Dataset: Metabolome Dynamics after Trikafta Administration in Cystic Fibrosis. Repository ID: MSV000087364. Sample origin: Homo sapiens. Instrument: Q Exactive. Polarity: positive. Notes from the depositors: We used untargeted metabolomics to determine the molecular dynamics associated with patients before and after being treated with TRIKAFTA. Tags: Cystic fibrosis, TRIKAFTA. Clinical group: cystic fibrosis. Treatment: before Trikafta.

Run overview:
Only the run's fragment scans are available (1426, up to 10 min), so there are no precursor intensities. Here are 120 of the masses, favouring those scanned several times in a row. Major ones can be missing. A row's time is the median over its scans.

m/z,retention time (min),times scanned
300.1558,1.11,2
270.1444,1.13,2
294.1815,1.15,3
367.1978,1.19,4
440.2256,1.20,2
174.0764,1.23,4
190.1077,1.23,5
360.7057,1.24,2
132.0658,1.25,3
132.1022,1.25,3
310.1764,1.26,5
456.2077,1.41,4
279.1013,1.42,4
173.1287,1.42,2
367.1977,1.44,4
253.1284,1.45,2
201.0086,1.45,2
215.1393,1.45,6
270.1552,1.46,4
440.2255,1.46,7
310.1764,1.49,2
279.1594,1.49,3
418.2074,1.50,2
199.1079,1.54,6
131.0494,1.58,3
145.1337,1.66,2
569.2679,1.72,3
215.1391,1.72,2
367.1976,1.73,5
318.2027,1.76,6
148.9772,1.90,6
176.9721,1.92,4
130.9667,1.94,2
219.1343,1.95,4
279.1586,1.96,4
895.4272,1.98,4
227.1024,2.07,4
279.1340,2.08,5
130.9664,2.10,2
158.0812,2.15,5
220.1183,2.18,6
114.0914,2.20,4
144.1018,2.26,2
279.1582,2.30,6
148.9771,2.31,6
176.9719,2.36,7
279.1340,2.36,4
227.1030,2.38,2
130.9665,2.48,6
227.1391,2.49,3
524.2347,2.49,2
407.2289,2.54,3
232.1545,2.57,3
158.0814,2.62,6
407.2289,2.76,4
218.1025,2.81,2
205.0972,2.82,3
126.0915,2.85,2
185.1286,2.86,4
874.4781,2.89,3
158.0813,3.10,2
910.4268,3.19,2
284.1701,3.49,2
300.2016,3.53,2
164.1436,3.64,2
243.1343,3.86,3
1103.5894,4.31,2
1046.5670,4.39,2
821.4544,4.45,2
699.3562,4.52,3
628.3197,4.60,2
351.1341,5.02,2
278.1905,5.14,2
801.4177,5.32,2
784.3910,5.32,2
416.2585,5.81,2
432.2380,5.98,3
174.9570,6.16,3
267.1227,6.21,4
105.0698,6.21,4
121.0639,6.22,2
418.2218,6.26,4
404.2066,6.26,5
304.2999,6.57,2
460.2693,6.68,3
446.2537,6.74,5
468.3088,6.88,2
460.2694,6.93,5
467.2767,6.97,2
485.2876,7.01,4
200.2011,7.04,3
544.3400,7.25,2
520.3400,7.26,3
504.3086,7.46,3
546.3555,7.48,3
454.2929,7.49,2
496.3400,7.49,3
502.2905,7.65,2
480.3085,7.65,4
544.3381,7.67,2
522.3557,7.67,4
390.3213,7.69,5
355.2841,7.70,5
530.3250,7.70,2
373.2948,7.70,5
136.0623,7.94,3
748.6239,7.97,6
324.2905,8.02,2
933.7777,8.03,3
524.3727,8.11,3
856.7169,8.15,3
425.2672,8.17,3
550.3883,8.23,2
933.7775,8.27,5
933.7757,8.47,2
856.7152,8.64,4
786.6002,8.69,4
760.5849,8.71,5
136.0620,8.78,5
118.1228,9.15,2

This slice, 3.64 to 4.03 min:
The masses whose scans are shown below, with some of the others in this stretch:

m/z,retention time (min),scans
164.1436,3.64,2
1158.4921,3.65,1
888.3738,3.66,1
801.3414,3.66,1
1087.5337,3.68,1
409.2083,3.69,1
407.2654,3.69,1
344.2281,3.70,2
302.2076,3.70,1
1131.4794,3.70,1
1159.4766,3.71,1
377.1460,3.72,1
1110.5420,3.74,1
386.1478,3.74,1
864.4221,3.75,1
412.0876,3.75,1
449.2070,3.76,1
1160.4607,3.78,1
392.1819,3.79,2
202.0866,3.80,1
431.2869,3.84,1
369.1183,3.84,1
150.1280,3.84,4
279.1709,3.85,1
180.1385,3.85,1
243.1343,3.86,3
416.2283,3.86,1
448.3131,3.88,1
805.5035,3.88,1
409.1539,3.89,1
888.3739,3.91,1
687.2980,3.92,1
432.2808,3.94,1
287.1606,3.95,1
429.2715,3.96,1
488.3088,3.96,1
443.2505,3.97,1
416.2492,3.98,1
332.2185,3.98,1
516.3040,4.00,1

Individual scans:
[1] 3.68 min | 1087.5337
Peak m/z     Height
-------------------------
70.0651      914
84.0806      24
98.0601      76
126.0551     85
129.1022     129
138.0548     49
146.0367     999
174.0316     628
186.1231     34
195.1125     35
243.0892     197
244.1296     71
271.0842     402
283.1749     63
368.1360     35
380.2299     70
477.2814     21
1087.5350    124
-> By mass alone: 129.1022 C6H13N2O+, 126.0551 C6H8NO2+, 98.0601 C5H8NO+, 70.0651 C4H8N+. No formula scored well. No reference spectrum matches.

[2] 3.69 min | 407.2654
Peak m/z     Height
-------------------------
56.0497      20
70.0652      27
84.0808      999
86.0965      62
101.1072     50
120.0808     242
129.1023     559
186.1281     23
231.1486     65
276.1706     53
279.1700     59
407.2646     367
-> [M+H]+ of C21H34N4O4; a weak lead is Lys-Phe-Leu, CC(C)CC(NC(=O)C(Cc1ccccc1)NC(=O)C(N)CCCCN)C(=O)O or something close to it. Class: Polypeptides.
Ranked candidates for C21H34N4O4 [M+H]+:
- 0.08 Lys-Phe-Leu, CC(C)CC(NC(=O)C(Cc1ccccc1)NC(=O)C(N)CCCCN)C(=O)O
- 0.05 Lys-Phe-Ile, CCC(C)C(NC(=O)C(Cc1ccccc1)NC(=O)C(N)CCCCN)C(=O)O
- 0.87 none of these
Peaks:
- 84.0808 = C5H10N+
- 86.0965 = C5H12N+
- 101.1072 = C5H13N2+
- 120.0808 = C8H10N+
- 129.1023 = C6H13N2O+
- 231.1486 = C14H19N2O+
- 276.1706 = C15H22N3O2+
- 279.1700 = C15H23N2O3+
- 407.2646 = precursor

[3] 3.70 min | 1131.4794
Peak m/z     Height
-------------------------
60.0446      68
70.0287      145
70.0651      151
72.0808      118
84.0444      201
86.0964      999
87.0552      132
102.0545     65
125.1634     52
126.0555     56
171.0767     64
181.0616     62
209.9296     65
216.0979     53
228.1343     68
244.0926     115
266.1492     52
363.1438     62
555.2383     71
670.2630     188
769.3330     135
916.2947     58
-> By mass alone: 171.0767 C7H11N2O3+, 126.0555 C6H8NO2+, 102.0545 C4H8NO2+, 87.0552 C3H7N2O+, 86.0964 C5H12N+, 84.0444 C4H6NO+, 72.0808 C4H10N+, 70.0651 C4H8N+, 70.0287 C3H4NO+, 60.0446 C2H6NO+. No formula scored well. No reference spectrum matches.

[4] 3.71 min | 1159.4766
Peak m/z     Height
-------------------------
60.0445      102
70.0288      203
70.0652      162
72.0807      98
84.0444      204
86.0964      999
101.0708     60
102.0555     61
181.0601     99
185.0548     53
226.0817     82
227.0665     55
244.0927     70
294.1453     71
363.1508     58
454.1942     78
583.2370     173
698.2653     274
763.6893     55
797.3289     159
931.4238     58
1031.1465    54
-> By mass alone: 102.0555 C4H8NO2+, 101.0708 C4H9N2O+, 86.0964 C5H12N+, 84.0444 C4H6NO+, 72.0807 C4H10N+, 70.0652 C4H8N+, 70.0288 C3H4NO+, 60.0445 C2H6NO+. No formula scored well. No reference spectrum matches.

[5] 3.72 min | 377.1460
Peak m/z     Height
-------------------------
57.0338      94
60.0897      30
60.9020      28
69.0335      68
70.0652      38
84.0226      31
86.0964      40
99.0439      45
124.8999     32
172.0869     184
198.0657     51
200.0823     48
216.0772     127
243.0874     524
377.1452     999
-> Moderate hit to Riboflavin, Cc1cc2nc3c(=O)[nH]c(=O)nc-3n(CC(O)C(O)C(O)CO)c2cc1C; C17H20N4O6 as [M+H]+. The formula is firmer than the structure.
Peaks:
- 57.0338 = C3H5O+
- 69.0335 = C4H5O+
- 99.0439 = C5H7O2+
- 172.0869 = C10H10N3+
- 198.0657 = C11H8N3O+
- 200.0823 = C11H10N3O+
- 216.0772 = C11H10N3O2+
- 377.1452 = precursor

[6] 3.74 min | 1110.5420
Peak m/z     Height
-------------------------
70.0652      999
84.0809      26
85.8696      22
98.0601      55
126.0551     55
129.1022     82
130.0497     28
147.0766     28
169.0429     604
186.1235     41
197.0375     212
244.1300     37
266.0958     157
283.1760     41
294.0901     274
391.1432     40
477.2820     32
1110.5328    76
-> By mass alone: 129.1022 C6H13N2O+, 126.0551 C6H8NO2+, 98.0601 C5H8NO+, 70.0652 C4H8N+. No formula scored well. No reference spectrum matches.

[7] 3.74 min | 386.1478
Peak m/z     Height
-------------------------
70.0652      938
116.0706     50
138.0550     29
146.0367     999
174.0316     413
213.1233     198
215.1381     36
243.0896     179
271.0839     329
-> By mass alone: 70.0652 C4H8N+. Candidate ion formulas, none certain: C17H25ClN3O5+, score 0.08. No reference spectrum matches.

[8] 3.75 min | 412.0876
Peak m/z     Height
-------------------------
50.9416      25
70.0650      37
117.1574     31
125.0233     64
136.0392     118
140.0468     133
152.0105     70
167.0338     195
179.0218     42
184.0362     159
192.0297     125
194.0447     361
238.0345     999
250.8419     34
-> Precursor ion composition C17H18NO11+; no structure assigned.
Peaks:
- 125.0233 = C6H5O3+
- 140.0468 = C7H8O3+•
- 167.0338 = C8H7O4+
- 184.0362 = C8H8O5+•
- 192.0297 = C9H6NO4+
- 194.0447 = C9H8NO4+
- 238.0345 = C10H8NO6+

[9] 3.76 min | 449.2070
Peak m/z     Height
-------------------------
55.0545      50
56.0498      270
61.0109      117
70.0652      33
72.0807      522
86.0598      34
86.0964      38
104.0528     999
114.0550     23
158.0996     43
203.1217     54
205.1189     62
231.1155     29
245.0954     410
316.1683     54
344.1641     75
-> Likely formula C18H32N4O7S ([M+H]+, ion C18H33N4O7S+). Class: Carboxylic acids and derivatives.
Ranked candidates for C18H32N4O7S [M+H]+:
- 0.17 CSCCC(NC(=O)C(C)NC(C)=O)C(=O)NC(C(=O)NC(CO)C(=O)O)C(C)C (in silico)
- 0.83 none of these
Peaks:
- 55.0545 = C4H7+
- 56.0498 = C3H6N+
- 61.0109 = C2H5S+
- 72.0807 = C4H10N+
- 104.0528 = C4H10NS+
- 158.0996 = C8H16NS+
- 203.1217 = C9H19N2OS+
- 205.1189 = C8H17N2O4+
- 316.1683 = C14H26N3O3S+
- 344.1641 = C15H26N3O4S+

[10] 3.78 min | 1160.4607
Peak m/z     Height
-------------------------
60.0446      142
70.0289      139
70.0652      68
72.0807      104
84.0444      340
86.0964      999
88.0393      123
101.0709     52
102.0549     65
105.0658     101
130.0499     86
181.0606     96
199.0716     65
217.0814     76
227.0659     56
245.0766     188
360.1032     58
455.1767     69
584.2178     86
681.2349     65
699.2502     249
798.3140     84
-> By mass alone: 130.0499 C5H8NO3+, 105.0658 C3H9N2O2+, 102.0549 C4H8NO2+, 101.0709 C4H9N2O+, 88.0393 C3H6NO2+, 86.0964 C5H12N+, 84.0444 C4H6NO+, 72.0807 C4H10N+, 70.0652 C4H8N+, 70.0289 C3H4NO+, 60.0446 C2H6NO+. No formula scored well. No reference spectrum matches.

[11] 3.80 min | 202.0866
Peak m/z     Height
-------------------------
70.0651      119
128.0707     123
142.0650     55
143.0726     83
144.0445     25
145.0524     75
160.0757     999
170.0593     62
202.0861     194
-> Ion formula C12H12NO2+; adduct and structure open.
Peaks:
- 70.0651 = C4H8N+
- 142.0650 = C10H8N+
- 160.0757 = C10H10NO+
- 170.0593 = C11H8NO+
- 202.0861 = precursor

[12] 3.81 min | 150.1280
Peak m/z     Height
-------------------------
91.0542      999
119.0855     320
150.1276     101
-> Ion formula C10H16N+; adduct and structure open. Class: Benzene and substituted derivatives.
Peaks:
- 91.0542 = C7H7+
- 119.0855 = C9H11+
- 150.1276 = precursor

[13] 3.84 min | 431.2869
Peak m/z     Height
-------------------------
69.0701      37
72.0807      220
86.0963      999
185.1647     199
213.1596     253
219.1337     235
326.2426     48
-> Likely formula C20H38N4O6 ([M+H]+, ion C20H39N4O6+).
Peaks:
- 72.0807 = C4H10N+
- 86.0963 = C5H12N+
- 185.1647 = C10H21N2O+
- 213.1596 = C11H21N2O2+
- 219.1337 = C9H19N2O4+
- 326.2426 = C17H32N3O3+

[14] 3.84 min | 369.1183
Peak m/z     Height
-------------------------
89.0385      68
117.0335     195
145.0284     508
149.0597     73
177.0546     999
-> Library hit: 4-Feruloylquinic acid; C17H20O9; [M+H]+; COc1cc(C=CC(=O)OC2C(O)CC(O)(C(=O)O)CC2O)ccc1O. Alternative with the same formula: 3-O-Feruloylquinic acid (COc1cc(C=CC(=O)OC2CC(O)(C(=O)O)CC(O)C2O)ccc1O).
Peaks:
- 89.0385 = C7H5+
- 117.0335 = C8H5O+
- 145.0284 = C9H5O2+
- 149.0597 = C9H9O2+
- 177.0546 = C10H9O3+

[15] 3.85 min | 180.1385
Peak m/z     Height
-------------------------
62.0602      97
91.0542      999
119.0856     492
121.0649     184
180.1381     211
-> Ion formula C11H18NO+; adduct and structure open.
Peaks:
- 62.0602 = C2H8NO+
- 91.0542 = C7H7+
- 119.0856 = C9H11+
- 121.0649 = C8H9O+
- 180.1381 = precursor

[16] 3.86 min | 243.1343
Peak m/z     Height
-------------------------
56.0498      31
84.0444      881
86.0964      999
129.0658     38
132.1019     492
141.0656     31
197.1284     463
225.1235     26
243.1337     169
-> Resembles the [M+H]+ spectrum of Pyroglutamylvaline (CC(C)C(NC(=O)C1CCC(=O)N1)C(=O)O, m/z 229.1183); the precursor differs by +CH2. (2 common, 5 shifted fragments) Likely C11H18N2O4, observed as [M+H]+. Likely change: one more CH2 (methylated form or homolog). The scaffold is a hypothesis.
Peaks:
- 56.0498 = C3H6N+
- 84.0444 = C4H6NO+
- 86.0964 = C5H12N+
- 129.0658 = C5H9N2O2+
- 132.1019 = C6H14NO2+
- 197.1284 = C10H17N2O2+
- 225.1235 = C11H17N2O3+
- 243.1337 = precursor

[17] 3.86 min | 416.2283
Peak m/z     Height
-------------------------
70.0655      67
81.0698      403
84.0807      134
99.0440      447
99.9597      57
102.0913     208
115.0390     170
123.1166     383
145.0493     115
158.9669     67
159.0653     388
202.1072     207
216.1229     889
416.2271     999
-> Likely formula C20H33NO8 ([M+H]+, ion C20H34NO8+).
Ranked candidates for C20H33NO8 [M+H]+:
- 0.18 COC(=O)CCC(=O)OCCN1C(C)(C)CC(OC(=O)CCC(=O)O)CC1(C)C (in silico)
- 0.82 none of these
Peaks:
- 70.0655 = C4H8N+
- 81.0698 = C6H9+
- 84.0807 = C5H10N+
- 99.0440 = C5H7O2+
- 102.0913 = C5H12NO+
- 115.0390 = C5H7O3+
- 123.1166 = C9H15+
- 145.0493 = C6H9O4+
- 159.0653 = C7H11O4+
- 202.1072 = C9H16NO4+
- 216.1229 = C10H18NO4+
- 416.2271 = precursor

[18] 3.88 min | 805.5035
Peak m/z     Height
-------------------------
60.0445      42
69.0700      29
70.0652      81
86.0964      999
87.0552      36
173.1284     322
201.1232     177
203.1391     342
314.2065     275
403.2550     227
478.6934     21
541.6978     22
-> Likely formula C18H34N4O6 ([2M+H]+, ion C36H69N8O12+). This ion alone may not settle the call.
Peaks:
- 60.0445 = C2H6NO+
- 70.0652 = C4H8N+
- 86.0964 = C5H12N+
- 173.1284 = C8H17N2O2+
- 201.1232 = C9H17N2O3+
- 203.1391 = C9H19N2O3+
- 314.2065 = C15H28N3O4+

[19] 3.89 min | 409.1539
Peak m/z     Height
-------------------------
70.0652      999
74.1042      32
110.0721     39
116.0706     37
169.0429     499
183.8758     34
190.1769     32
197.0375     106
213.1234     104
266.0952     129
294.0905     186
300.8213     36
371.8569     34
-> By mass alone: 70.0652 C4H8N+. Candidate ion formulas, none certain: C18H25N4O5S+, score 0.50. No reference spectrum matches.

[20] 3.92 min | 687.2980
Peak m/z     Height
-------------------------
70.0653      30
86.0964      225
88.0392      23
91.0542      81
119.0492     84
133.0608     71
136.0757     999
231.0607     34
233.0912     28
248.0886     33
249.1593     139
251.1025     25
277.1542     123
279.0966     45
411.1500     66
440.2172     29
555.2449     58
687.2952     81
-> Likely formula C32H42N6O11 ([M+H]+, ion C32H43N6O11+).
Peaks:
- 86.0964 = C5H12N+
- 91.0542 = C7H7+
- 119.0492 = C8H7O+
- 133.0608 = C4H9N2O3+
- 136.0757 = C8H10NO+
- 249.1593 = C14H21N2O2+
- 277.1542 = C15H21N2O3+
- 279.0966 = C13H15N2O5+
- 411.1500 = C17H23N4O8+
- 555.2449 = C28H35N4O8+
- 687.2952 = precursor

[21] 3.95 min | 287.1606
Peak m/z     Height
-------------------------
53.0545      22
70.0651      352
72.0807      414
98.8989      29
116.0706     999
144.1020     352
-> Likely formula C13H22N2O5 ([M+H]+, ion C13H23N2O5+).
Ranked candidates for C13H22N2O5 [M+H]+:
- 0.13 CC(O)C(=O)NC(C(=O)N1CCCC1C(=O)O)C(C)C (in silico)
- 0.87 none of these
Peaks:
- 70.0651 = C4H8N+
- 72.0807 = C4H10N+
- 116.0706 = C5H10NO2+
- 144.1020 = C7H14NO2+

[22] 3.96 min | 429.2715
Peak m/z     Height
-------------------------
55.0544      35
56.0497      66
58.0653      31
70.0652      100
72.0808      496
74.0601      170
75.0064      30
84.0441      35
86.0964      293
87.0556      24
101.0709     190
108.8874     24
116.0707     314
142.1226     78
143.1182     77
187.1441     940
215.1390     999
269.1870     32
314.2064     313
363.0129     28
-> Ion formula C20H37N4O6+; adduct and structure open.
Peaks:
- 56.0497 = C3H6N+
- 70.0652 = C4H8N+
- 72.0808 = C4H10N+
- 74.0601 = C3H8NO+
- 86.0964 = C5H12N+
- 101.0709 = C4H9N2O+
- 116.0707 = C5H10NO2+
- 142.1226 = C8H16NO+
- 143.1182 = C7H15N2O+
- 187.1441 = C9H19N2O2+
- 215.1390 = C10H19N2O3+
- 314.2064 = C15H28N3O4+

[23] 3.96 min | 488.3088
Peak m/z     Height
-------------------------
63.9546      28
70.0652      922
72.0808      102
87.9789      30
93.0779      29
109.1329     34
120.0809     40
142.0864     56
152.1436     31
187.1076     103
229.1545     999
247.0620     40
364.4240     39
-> Likely formula C22H41N5O7 ([M+H]+, ion C22H42N5O7+). A better scan would help confirm this.
Peaks:
- 70.0652 = C4H8N+
- 72.0808 = C4H10N+
- 120.0809 = C8H10N+
- 142.0864 = C7H12NO2+
- 187.1076 = C8H15N2O3+
- 229.1545 = C11H21N2O3+

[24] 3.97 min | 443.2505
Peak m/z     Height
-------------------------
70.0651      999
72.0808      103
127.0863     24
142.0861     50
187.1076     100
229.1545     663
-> Likely formula C20H34N4O7 ([M+H]+, ion C20H35N4O7+).
Ranked candidates for C20H34N4O7 [M+H]+:
- 0.07 CC(C)CC(NC(=O)C1CCCN1C(=O)C(NC(=O)C(N)CC(=O)O)C(C)C)C(=O)O (in silico)
- 0.04 CCC(C)C(NC(=O)C1CCCN1C(=O)C(NC(=O)C(N)CC(=O)O)C(C)C)C(=O)O (in silico)
- 0.89 none of these
Peaks:
- 70.0651 = C4H8N+
- 72.0808 = C4H10N+
- 142.0861 = C7H12NO2+
- 187.1076 = C8H15N2O3+
- 229.1545 = C11H21N2O3+

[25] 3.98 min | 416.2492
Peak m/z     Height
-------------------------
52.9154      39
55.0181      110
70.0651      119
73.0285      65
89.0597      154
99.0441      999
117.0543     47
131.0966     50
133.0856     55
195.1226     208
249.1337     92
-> Likely formula C17H34O10 ([M+NH4]+, ion C17H38NO10+). Class: Carboxylic acids and derivatives.
Ranked candidates for C17H34O10 [M+NH4]+:
- 0.16 O=C(O)CCOCCOCCOCCOCCOCCOCCOCCO
- 0.11 O=C(CCOCCOCCOCCO)OCCOCCOCCOCCO (in silico)
- 0.06 O=C(CCOCCOCCOCCOCCO)OCCOCCOCCO (in silico)
- 0.67 none of these
Peaks:
- 55.0181 = C3H3O+
- 73.0285 = C3H5O2+
- 89.0597 = C4H9O2+
- 99.0441 = C5H7O2+
- 117.0543 = C5H9O3+
- 133.0856 = C6H13O3+
- 195.1226 = C8H19O5+

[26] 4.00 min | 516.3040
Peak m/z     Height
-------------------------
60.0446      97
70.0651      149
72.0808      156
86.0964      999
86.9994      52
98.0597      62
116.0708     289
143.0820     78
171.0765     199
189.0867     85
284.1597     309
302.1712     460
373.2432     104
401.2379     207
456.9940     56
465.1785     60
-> Ion formula probably C23H42N5O8+.
Peaks:
- 60.0446 = C2H6NO+
- 70.0651 = C4H8N+
- 72.0808 = C4H10N+
- 86.0964 = C5H12N+
- 98.0597 = C5H8NO+
- 116.0708 = C5H10NO2+
- 143.0820 = C6H11N2O2+
- 171.0765 = C7H11N2O3+
- 189.0867 = C7H13N2O4+
- 284.1597 = C13H22N3O4+
- 302.1712 = C13H24N3O5+
- 373.2432 = C17H33N4O5+
- 401.2379 = C18H33N4O6+

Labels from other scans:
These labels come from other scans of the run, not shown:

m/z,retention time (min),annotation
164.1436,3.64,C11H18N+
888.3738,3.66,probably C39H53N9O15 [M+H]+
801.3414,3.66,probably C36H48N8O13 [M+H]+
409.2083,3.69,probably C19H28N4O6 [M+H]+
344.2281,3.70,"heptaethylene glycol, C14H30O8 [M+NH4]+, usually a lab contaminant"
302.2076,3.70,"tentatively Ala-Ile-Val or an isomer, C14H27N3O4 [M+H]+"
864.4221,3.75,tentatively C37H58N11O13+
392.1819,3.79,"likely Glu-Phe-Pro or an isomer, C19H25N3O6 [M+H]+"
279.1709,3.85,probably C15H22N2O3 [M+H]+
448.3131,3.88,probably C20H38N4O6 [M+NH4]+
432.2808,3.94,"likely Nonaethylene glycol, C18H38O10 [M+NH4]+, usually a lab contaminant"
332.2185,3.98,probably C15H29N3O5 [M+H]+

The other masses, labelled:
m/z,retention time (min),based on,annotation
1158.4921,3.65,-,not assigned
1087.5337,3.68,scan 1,not assigned
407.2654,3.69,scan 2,"tentatively Lys-Phe-Leu or an isomer, C21H34N4O4 [M+H]+"
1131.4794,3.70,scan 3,not assigned
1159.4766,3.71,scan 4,not assigned
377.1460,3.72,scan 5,"tentatively Riboflavin or an isomer, C17H20N4O6 [M+H]+"
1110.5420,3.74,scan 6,not assigned
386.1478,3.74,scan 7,not assigned
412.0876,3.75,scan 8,C17H18NO11+
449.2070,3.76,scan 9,probably C18H32N4O7S [M+H]+
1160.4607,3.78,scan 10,not assigned
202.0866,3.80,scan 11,C12H12NO2+
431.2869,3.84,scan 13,probably C20H38N4O6 [M+H]+
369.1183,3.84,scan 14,"putatively 4-Feruloylquinic acid or an isomer, C17H20O9 [M+H]+"
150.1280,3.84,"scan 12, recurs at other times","C10H16N+ (perhaps background, or a peak's tail)"
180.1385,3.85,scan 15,C11H18NO+
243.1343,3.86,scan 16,probably C11H18N2O4 [M+H]+
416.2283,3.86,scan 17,probably C20H33NO8 [M+H]+
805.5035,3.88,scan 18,probably C18H34N4O6 [2M+H]+
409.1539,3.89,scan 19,not assigned
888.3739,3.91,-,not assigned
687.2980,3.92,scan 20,probably C32H42N6O11 [M+H]+
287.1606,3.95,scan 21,probably C13H22N2O5 [M+H]+
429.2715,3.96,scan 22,C20H37N4O6+
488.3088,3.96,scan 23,probably C22H41N5O7 [M+H]+
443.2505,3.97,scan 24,probably C20H34N4O7 [M+H]+
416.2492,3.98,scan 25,probably C17H34O10 [M+NH4]+
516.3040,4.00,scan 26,tentatively C23H42N5O8+